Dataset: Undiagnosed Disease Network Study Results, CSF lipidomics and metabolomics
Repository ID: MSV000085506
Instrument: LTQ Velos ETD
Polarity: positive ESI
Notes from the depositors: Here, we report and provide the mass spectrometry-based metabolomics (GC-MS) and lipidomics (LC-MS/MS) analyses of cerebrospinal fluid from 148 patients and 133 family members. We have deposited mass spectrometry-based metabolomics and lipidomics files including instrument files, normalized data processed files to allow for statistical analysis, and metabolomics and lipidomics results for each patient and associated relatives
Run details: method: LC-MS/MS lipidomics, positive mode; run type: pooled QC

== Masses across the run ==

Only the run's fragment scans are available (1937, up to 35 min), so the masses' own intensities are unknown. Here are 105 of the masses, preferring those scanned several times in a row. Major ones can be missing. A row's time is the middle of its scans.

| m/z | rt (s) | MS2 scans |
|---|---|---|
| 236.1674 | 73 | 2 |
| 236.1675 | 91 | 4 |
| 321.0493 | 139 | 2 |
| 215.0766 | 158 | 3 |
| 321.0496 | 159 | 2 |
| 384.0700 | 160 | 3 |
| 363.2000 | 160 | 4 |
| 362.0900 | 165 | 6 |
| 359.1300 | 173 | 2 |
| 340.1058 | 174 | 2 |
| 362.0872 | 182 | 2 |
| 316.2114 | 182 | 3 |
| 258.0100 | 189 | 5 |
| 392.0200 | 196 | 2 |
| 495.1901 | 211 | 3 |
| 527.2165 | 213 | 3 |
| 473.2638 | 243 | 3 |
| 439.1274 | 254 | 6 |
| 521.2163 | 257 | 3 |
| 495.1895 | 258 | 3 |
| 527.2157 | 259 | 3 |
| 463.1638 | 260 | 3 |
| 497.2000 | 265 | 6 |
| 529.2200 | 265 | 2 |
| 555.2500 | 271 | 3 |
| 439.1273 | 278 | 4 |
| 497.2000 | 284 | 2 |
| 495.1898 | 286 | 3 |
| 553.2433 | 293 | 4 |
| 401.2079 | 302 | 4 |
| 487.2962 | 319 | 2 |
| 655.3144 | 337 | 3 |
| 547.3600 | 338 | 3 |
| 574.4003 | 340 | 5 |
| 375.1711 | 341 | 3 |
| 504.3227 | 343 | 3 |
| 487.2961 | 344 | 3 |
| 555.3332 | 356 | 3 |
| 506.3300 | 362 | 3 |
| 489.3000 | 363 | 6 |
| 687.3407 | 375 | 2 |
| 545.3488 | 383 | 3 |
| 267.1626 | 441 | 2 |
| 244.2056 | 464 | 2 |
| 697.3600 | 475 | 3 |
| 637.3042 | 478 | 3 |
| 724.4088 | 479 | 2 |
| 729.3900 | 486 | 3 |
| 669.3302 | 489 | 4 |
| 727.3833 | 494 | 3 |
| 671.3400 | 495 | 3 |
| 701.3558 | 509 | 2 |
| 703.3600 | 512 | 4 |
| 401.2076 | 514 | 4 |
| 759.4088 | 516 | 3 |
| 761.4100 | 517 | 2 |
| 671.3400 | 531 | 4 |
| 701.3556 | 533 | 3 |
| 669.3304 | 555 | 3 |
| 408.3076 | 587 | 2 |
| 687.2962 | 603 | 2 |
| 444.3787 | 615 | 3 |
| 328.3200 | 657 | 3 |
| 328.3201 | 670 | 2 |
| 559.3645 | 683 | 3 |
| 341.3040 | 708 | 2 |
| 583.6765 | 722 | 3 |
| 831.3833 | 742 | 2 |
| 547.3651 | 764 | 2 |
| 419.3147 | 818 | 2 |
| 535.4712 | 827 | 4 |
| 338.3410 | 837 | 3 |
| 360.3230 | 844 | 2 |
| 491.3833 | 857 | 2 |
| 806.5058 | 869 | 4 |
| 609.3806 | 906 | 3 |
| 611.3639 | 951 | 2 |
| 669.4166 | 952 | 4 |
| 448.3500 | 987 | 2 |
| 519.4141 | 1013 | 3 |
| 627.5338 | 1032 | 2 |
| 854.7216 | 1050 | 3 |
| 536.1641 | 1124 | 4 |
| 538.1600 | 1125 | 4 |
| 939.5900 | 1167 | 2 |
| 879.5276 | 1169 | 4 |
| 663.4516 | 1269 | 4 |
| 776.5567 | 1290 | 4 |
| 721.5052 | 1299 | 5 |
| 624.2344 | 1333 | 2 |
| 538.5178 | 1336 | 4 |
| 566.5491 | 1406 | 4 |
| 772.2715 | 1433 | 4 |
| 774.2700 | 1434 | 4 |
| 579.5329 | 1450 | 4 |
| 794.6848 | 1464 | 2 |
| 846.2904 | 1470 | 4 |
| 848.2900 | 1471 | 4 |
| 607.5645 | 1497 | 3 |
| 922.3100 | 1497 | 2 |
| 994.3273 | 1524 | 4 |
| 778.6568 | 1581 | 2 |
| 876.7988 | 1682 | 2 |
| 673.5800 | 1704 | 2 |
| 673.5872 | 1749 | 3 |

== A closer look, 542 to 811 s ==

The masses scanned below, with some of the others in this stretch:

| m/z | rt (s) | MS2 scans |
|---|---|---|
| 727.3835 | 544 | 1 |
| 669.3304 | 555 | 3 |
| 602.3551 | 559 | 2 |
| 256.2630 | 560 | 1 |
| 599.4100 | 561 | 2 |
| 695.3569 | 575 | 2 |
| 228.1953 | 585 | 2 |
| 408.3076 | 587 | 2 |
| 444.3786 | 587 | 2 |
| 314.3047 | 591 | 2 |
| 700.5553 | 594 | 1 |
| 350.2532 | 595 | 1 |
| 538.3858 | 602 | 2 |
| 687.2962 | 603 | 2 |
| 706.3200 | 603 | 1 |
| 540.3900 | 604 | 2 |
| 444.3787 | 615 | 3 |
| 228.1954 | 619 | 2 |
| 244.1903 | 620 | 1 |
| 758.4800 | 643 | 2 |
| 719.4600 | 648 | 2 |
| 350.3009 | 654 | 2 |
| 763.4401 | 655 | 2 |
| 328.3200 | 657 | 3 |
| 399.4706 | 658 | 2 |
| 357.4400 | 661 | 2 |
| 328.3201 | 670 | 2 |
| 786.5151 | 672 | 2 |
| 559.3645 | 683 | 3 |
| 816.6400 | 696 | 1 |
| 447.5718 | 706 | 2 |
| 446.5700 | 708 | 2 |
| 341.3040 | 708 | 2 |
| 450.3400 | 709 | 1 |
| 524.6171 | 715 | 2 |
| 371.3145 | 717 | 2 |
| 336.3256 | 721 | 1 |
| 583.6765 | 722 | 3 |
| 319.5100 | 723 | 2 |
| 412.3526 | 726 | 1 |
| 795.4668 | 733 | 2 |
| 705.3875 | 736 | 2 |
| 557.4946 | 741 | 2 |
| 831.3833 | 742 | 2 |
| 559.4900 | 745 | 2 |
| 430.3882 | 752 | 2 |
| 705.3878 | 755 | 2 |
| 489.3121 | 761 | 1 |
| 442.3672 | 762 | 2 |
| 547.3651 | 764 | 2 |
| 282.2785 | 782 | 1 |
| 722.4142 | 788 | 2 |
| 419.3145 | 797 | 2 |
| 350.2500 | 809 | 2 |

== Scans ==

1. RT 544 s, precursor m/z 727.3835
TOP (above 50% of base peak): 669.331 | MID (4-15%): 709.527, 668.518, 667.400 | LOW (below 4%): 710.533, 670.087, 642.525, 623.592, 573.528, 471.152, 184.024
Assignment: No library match. Formula candidates: C32H59N2O16+ 0.08.

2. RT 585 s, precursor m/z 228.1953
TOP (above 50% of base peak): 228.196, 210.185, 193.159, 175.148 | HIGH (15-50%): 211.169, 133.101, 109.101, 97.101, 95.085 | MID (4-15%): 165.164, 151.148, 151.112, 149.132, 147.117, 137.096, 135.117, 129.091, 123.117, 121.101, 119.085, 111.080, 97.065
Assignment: Ion formula C13H26NO2+; adduct and structure open.
Assigned peaks:
- m/z 228.196 precursor
- m/z 211.169 C13H23O2+ loss of NH3
- m/z 210.185 C13H24NO+ loss of H2O
- m/z 193.159 C13H21O+ loss of H2O + NH3
- m/z 175.148 C13H19+ loss of 2 H2O + NH3
- m/z 165.164 C12H21+ loss of CH5NO2
- m/z 151.148 C11H19+ loss of C2H7NO2
- m/z 151.112 C10H15O+
- m/z 149.132 C11H17+
- m/z 147.117 C11H15+
- m/z 135.117 C10H15+
- m/z 133.101 C10H13+
- m/z 129.091 C7H13O2+ loss of C6H13N
- m/z 123.117 C9H15+ loss of C4H11NO2
- m/z 121.101 C9H13+
- m/z 119.085 C9H11+
- m/z 111.080 C7H11O+ loss of C6H15NO
- m/z 109.101 C8H13+ loss of C5H13NO2
- m/z 97.101 C7H13+ loss of C6H13NO2
- m/z 97.065 C6H9O+ loss of C7H17NO
- m/z 95.085 C7H11+ loss of C6H15NO2

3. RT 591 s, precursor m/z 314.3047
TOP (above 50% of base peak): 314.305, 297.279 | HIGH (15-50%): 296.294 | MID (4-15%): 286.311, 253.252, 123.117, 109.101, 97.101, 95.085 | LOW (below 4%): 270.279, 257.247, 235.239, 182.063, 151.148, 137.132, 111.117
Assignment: C19H39NO2, seen as [M+H]+. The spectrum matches Heptadecanoyl Ethanolamide, CCCCCCCCCCCCCCCCC(=O)NCCO (MSI level 2). Shorthand NAE 17:0. Chain, branch and double-bond positions are not determined.
Assigned peaks:
- m/z 314.305 precursor
- m/z 297.279 C19H37O2+ loss of NH3
- m/z 296.294 C19H38NO+ loss of H2O
- m/z 253.252 C17H33O+ loss of C2H7NO
- m/z 123.117 C9H15+
- m/z 111.117 C8H15+
- m/z 109.101 C8H13+
- m/z 97.101 C7H13+
- m/z 95.085 C7H11+

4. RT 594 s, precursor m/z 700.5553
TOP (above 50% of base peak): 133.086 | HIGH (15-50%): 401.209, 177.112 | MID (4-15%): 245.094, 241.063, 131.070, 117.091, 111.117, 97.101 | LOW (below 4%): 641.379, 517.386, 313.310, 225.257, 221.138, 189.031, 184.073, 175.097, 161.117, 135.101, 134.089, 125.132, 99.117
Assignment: C36H78NO11+; most likely C36H74O11 as [M+NH4]+. No structure assigned.
Assigned peaks:
- m/z 177.112 C8H17O4+
- m/z 133.086 C6H13O3+
- m/z 131.070 C6H11O3+
- m/z 117.091 C6H13O2+
- m/z 111.117 C8H15+
- m/z 97.101 C7H13+
Candidates for C36H74O11 [M+NH4]+, with the chance of each:
- CCCCCCCCCCCCCCCCOCCOCCOCCOCCOCCOCCOCCOCCOCCOCCO 0.50
- not listed 0.50

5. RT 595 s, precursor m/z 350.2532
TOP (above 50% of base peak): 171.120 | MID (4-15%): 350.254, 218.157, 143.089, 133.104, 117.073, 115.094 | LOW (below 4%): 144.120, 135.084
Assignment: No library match. Formula candidates: C18H40NOS2+ 0.10.

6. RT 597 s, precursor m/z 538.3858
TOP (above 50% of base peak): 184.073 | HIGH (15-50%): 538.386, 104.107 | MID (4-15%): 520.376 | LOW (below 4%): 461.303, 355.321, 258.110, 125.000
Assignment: Level 3: LPC 19:0 | C27H56NO7P | [M+H]+.
Assigned peaks:
- m/z 538.386 precursor
- m/z 520.376 C27H55NO6P+ loss of H2O
- m/z 184.073 C5H15NO4P+
- m/z 104.107 C5H14NO+

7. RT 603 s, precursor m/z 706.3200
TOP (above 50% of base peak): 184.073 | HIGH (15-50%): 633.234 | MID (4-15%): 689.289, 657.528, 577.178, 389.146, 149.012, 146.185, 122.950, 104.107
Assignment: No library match. Formula candidates: C39H48NO11+ 0.39. Low-mass fragments fit 104.107 C5H14NO+.

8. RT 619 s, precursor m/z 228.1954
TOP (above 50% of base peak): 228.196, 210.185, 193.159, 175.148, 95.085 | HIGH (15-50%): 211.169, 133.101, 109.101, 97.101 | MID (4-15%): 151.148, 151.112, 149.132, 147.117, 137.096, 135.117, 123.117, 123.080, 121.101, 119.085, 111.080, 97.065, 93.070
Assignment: Ion formula C13H26NO2+; adduct and structure open. Class: Fatty Acyls.
Assigned peaks:
- m/z 228.196 precursor
- m/z 211.169 C13H23O2+ loss of NH3
- m/z 210.185 C13H24NO+ loss of H2O
- m/z 193.159 C13H21O+ loss of H2O + NH3
- m/z 175.148 C13H19+ loss of 2 H2O + NH3
- m/z 151.148 C11H19+ loss of C2H7NO2
- m/z 151.112 C10H15O+
- m/z 149.132 C11H17+
- m/z 147.117 C11H15+
- m/z 135.117 C10H15+
- m/z 133.101 C10H13+
- m/z 123.117 C9H15+ loss of C4H11NO2
- m/z 123.080 C8H11O+
- m/z 121.101 C9H13+
- m/z 119.085 C9H11+
- m/z 111.080 C7H11O+ loss of C6H15NO
- m/z 109.101 C8H13+ loss of C5H13NO2
- m/z 97.101 C7H13+ loss of C6H13NO2
- m/z 97.065 C6H9O+ loss of C7H17NO
- m/z 95.085 C7H11+ loss of C6H15NO2
- m/z 93.070 C7H9+

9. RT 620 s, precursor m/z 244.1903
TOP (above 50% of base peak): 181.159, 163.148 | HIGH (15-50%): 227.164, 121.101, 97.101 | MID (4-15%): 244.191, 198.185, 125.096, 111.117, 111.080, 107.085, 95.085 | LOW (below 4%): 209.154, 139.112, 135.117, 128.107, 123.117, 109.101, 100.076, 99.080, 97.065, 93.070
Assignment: Ion formula C13H26NO3+; adduct and structure open.
Assigned peaks:
- m/z 244.191 precursor
- m/z 227.164 C13H23O3+ loss of NH3
- m/z 198.185 C12H24NO+ loss of CH2O2
- m/z 181.159 C12H21O+ loss of CH5NO2
- m/z 163.148 C12H19+
- m/z 125.096 C8H13O+ loss of C5H13NO2
- m/z 121.101 C9H13+
- m/z 111.117 C8H15+ loss of C5H11NO3
- m/z 111.080 C7H11O+ loss of C6H15NO2
- m/z 107.085 C8H11+
- m/z 97.101 C7H13+ loss of C6H13NO3
- m/z 95.085 C7H11+ loss of C6H15NO3

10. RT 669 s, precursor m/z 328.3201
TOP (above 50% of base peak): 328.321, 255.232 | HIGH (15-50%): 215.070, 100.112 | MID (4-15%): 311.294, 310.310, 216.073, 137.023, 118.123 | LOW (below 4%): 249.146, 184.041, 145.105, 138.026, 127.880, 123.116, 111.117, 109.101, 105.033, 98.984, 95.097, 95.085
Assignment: C20H42NO2+; most likely C20H41NO2 as [M+H]+. No structure assigned.
Assigned peaks:
- m/z 328.321 precursor
- m/z 311.294 C20H39O2+ loss of NH3
- m/z 310.310 C20H40NO+ loss of H2O
- m/z 255.232 C16H31O2+ loss of C4H11N
- m/z 118.123 C6H16NO+
- m/z 100.112 C6H14N+
- m/z 95.085 C7H11+
Candidates for C20H41NO2 [M+H]+, with the chance of each:
- 2-(diethylamino)ethyl tetradecanoate, CCCCCCCCCCCCCC(=O)OCCN(CC)CC 0.48
- not listed 0.52

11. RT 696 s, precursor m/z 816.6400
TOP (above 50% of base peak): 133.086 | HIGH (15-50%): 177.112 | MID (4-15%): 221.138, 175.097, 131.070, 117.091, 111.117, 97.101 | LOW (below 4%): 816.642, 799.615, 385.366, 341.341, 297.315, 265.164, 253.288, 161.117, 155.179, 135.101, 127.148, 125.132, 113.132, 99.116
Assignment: C42H90NO13+; most likely C42H86O13 as [M+NH4]+. No structure assigned.
Assigned peaks:
- m/z 816.642 precursor
- m/z 221.138 C10H21O5+
- m/z 177.112 C8H17O4+
- m/z 175.097 C8H15O4+
- m/z 133.086 C6H13O3+
- m/z 131.070 C6H11O3+
- m/z 117.091 C6H13O2+
- m/z 111.117 C8H15+
- m/z 97.101 C7H13+
Candidates for C42H86O13 [M+NH4]+, with the chance of each:
- CCCCCCCCCCCCCCCCCCOCCOCCOCCOCCOCCOCCOCCOCCOCCOCCOCCOCCO 0.49
- not listed 0.51

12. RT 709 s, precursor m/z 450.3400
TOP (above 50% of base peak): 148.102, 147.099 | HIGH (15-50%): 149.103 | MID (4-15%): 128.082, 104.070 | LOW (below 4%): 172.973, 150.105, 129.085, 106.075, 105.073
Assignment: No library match. Formula: undetermined. Low-mass fragments fit 128.082 C5H10N3O+, 104.070 C4H10NO2+.

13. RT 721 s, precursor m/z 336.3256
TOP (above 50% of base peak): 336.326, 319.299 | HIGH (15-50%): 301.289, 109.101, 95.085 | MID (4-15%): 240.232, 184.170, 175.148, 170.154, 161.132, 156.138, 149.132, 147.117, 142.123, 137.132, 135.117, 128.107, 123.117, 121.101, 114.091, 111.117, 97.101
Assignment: Ion formula C22H42NO+; adduct and structure open.
Assigned peaks:
- m/z 336.326 precursor
- m/z 319.299 C22H39O+ loss of NH3
- m/z 301.289 C22H37+ loss of H2O + NH3
- m/z 240.232 C15H30NO+ loss of C7H12
- m/z 184.170 C11H22NO+ loss of C11H20
- m/z 175.148 C13H19+
- m/z 170.154 C10H20NO+ loss of C12H22
- m/z 161.132 C12H17+
- m/z 156.138 C9H18NO+ loss of C13H24
- m/z 149.132 C11H17+ loss of C11H25NO
- m/z 147.117 C11H15+
- m/z 142.123 C8H16NO+ loss of C14H26
- m/z 137.132 C10H17+ loss of C12H25NO
- m/z 135.117 C10H15+
- m/z 128.107 C7H14NO+
- m/z 123.117 C9H15+
- m/z 121.101 C9H13+
- m/z 114.091 C6H12NO+
- m/z 111.117 C8H15+
- m/z 109.101 C8H13+
- m/z 97.101 C7H13+
- m/z 95.085 C7H11+

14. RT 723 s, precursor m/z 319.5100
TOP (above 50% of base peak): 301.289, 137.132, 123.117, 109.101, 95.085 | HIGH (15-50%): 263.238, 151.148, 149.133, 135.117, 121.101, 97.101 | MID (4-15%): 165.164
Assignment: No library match. Formula: undetermined. Low-mass fragments fit 109.101 C8H13+, 97.101 C7H13+, 95.085 C7H11+.

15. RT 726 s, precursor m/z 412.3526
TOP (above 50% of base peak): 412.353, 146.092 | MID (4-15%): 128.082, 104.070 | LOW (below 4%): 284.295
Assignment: C23H46N3O3+; most likely C23H45N3O3 as [M+H]+. No structure assigned.
Assigned peaks:
- m/z 412.353 precursor
- m/z 146.092 C5H12N3O2+
- m/z 128.082 C5H10N3O+
- m/z 104.070 C4H10NO2+
Candidates for C23H45N3O3 [M+H]+, with the chance of each:
- CCCCCCCCCCCCCCCCCC(=O)NC(=N)N(C)CC(=O)OC (in silico) 0.13
- CCCCCCCCCCCCCCCCCC(=O)N(CCCC(=O)O)C(=N)N (in silico) 0.03
- not listed 0.84

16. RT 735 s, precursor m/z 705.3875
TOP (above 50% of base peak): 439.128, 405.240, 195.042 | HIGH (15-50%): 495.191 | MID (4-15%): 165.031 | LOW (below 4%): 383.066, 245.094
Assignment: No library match. Formula candidates: C35H63O10P2+ 0.29; C40H59NaO7P+ 0.11.

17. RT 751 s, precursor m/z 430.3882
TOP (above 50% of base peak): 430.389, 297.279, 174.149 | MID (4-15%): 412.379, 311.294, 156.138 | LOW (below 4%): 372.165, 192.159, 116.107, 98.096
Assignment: C25H52NO4+; most likely C25H51NO4 as [M+H]+. No structure assigned.
Assigned peaks:
- m/z 430.389 precursor
- m/z 412.379 C25H50NO3+ loss of H2O
- m/z 311.294 C20H39O2+ loss of C5H13NO2
- m/z 297.279 C19H37O2+ loss of C6H15NO2
- m/z 174.149 C9H20NO2+
- m/z 156.138 C9H18NO+
Candidates for C25H51NO4 [M+H]+, with the chance of each:
- CCCCCCCCCCCCCCCC(=O)OC(C)CN(CC(C)O)CC(C)O (in silico) 0.17
- not listed 0.83

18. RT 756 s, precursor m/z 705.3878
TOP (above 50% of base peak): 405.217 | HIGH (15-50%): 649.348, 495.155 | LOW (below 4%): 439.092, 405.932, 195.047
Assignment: Level 4: C37H49FN8O5 | [M+H]+.
Assigned peaks:
- m/z 649.348 C35H46FN6O5+ loss of C2H4N2
- m/z 495.155 C22H20FN8O5+

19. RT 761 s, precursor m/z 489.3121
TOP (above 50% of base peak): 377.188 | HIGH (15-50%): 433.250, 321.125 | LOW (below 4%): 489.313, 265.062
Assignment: C29H46O4P+; most likely C29H45O4P as [M+H]+. No structure assigned.
Assigned peaks:
- m/z 489.313 precursor
- m/z 433.250 C25H38O4P+ loss of C4H8
- m/z 377.188 C21H30O4P+ loss of C8H16
- m/z 321.125 C17H22O4P+ loss of C12H24
Candidates for C29H45O4P [M+H]+, with the chance of each:
- bis(2,4-ditert-butylphenyl) methyl phosphate, COP(=O)(Oc1ccc(C(C)(C)C)cc1C(C)(C)C)Oc1ccc(C(C)(C)C)cc1C(C)(C)C 0.37
- not listed 0.63

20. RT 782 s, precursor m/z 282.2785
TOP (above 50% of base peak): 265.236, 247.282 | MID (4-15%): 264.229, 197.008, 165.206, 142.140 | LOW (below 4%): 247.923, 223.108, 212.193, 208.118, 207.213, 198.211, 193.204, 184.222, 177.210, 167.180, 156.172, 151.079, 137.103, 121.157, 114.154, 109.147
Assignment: Ion formula probably C18H36NO+. Some main peaks are unassigned, so the spectrum may be mixed.

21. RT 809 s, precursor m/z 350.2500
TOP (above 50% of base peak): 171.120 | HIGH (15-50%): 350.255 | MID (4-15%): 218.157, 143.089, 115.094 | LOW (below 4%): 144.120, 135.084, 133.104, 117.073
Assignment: Level 4: C21H35NOS | [M+H]+.
Assigned peaks:
- m/z 218.157 C11H24NOS+ loss of C10H12
- m/z 171.120 C10H19S+ loss of C11H17NO
- m/z 143.089 C8H15S+

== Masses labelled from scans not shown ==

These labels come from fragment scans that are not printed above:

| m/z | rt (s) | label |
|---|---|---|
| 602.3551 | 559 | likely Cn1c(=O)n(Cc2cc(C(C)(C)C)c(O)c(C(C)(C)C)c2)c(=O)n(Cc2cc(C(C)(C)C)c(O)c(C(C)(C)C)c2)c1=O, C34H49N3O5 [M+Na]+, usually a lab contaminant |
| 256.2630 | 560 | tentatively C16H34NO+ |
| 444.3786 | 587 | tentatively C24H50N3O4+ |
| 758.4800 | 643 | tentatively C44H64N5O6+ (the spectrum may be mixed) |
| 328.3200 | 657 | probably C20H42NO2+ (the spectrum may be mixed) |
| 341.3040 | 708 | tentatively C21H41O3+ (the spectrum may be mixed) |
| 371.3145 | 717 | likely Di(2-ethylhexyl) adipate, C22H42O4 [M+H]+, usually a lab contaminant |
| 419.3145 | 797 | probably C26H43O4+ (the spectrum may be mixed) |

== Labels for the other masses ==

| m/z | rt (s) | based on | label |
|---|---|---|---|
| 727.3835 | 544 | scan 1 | unassigned |
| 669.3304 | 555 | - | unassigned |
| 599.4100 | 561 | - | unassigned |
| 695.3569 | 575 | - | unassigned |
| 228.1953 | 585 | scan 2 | C13H26NO2+ |
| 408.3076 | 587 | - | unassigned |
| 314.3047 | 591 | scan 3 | putatively Heptadecanoyl Ethanolamide or an isomer, C19H39NO2 [M+H]+ |
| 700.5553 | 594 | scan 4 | probably C36H74O11 [M+NH4]+ |
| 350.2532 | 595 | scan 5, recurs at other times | unassigned (perhaps background, or a peak's tail) |
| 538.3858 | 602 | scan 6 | LPC 19:0, C27H56NO7P [M+H]+ |
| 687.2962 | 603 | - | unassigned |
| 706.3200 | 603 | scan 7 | unassigned |
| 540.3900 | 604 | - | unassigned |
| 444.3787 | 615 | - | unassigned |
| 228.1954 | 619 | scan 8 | C13H26NO2+ |
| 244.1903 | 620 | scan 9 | C13H26NO3+ |
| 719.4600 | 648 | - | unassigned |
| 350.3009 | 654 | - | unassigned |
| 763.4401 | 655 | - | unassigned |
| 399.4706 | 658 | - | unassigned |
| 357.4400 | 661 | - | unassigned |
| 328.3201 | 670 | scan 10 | probably C20H41NO2 [M+H]+ |
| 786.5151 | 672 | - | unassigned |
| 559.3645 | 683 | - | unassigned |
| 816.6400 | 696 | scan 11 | probably C42H86O13 [M+NH4]+ |
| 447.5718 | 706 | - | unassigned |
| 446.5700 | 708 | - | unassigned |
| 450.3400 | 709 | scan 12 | unassigned |
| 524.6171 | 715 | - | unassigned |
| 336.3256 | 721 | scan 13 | C22H42NO+ |
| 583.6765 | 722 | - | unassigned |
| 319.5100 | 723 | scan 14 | unassigned |
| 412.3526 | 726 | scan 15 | probably C23H45N3O3 [M+H]+ |
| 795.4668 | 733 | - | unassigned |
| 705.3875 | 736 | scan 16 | unassigned |
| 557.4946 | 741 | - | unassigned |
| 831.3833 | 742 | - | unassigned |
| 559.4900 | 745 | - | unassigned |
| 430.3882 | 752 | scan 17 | probably C25H51NO4 [M+H]+ |
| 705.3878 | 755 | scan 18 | probably C37H49FN8O5 [M+H]+ |
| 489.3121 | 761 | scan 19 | probably C29H45O4P [M+H]+ |
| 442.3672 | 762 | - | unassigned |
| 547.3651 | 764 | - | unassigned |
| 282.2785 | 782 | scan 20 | tentatively C18H36NO+ (the spectrum may be mixed) |
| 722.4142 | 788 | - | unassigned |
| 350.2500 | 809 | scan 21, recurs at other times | probably C21H35NOS [M+H]+ (perhaps background, or a peak's tail) |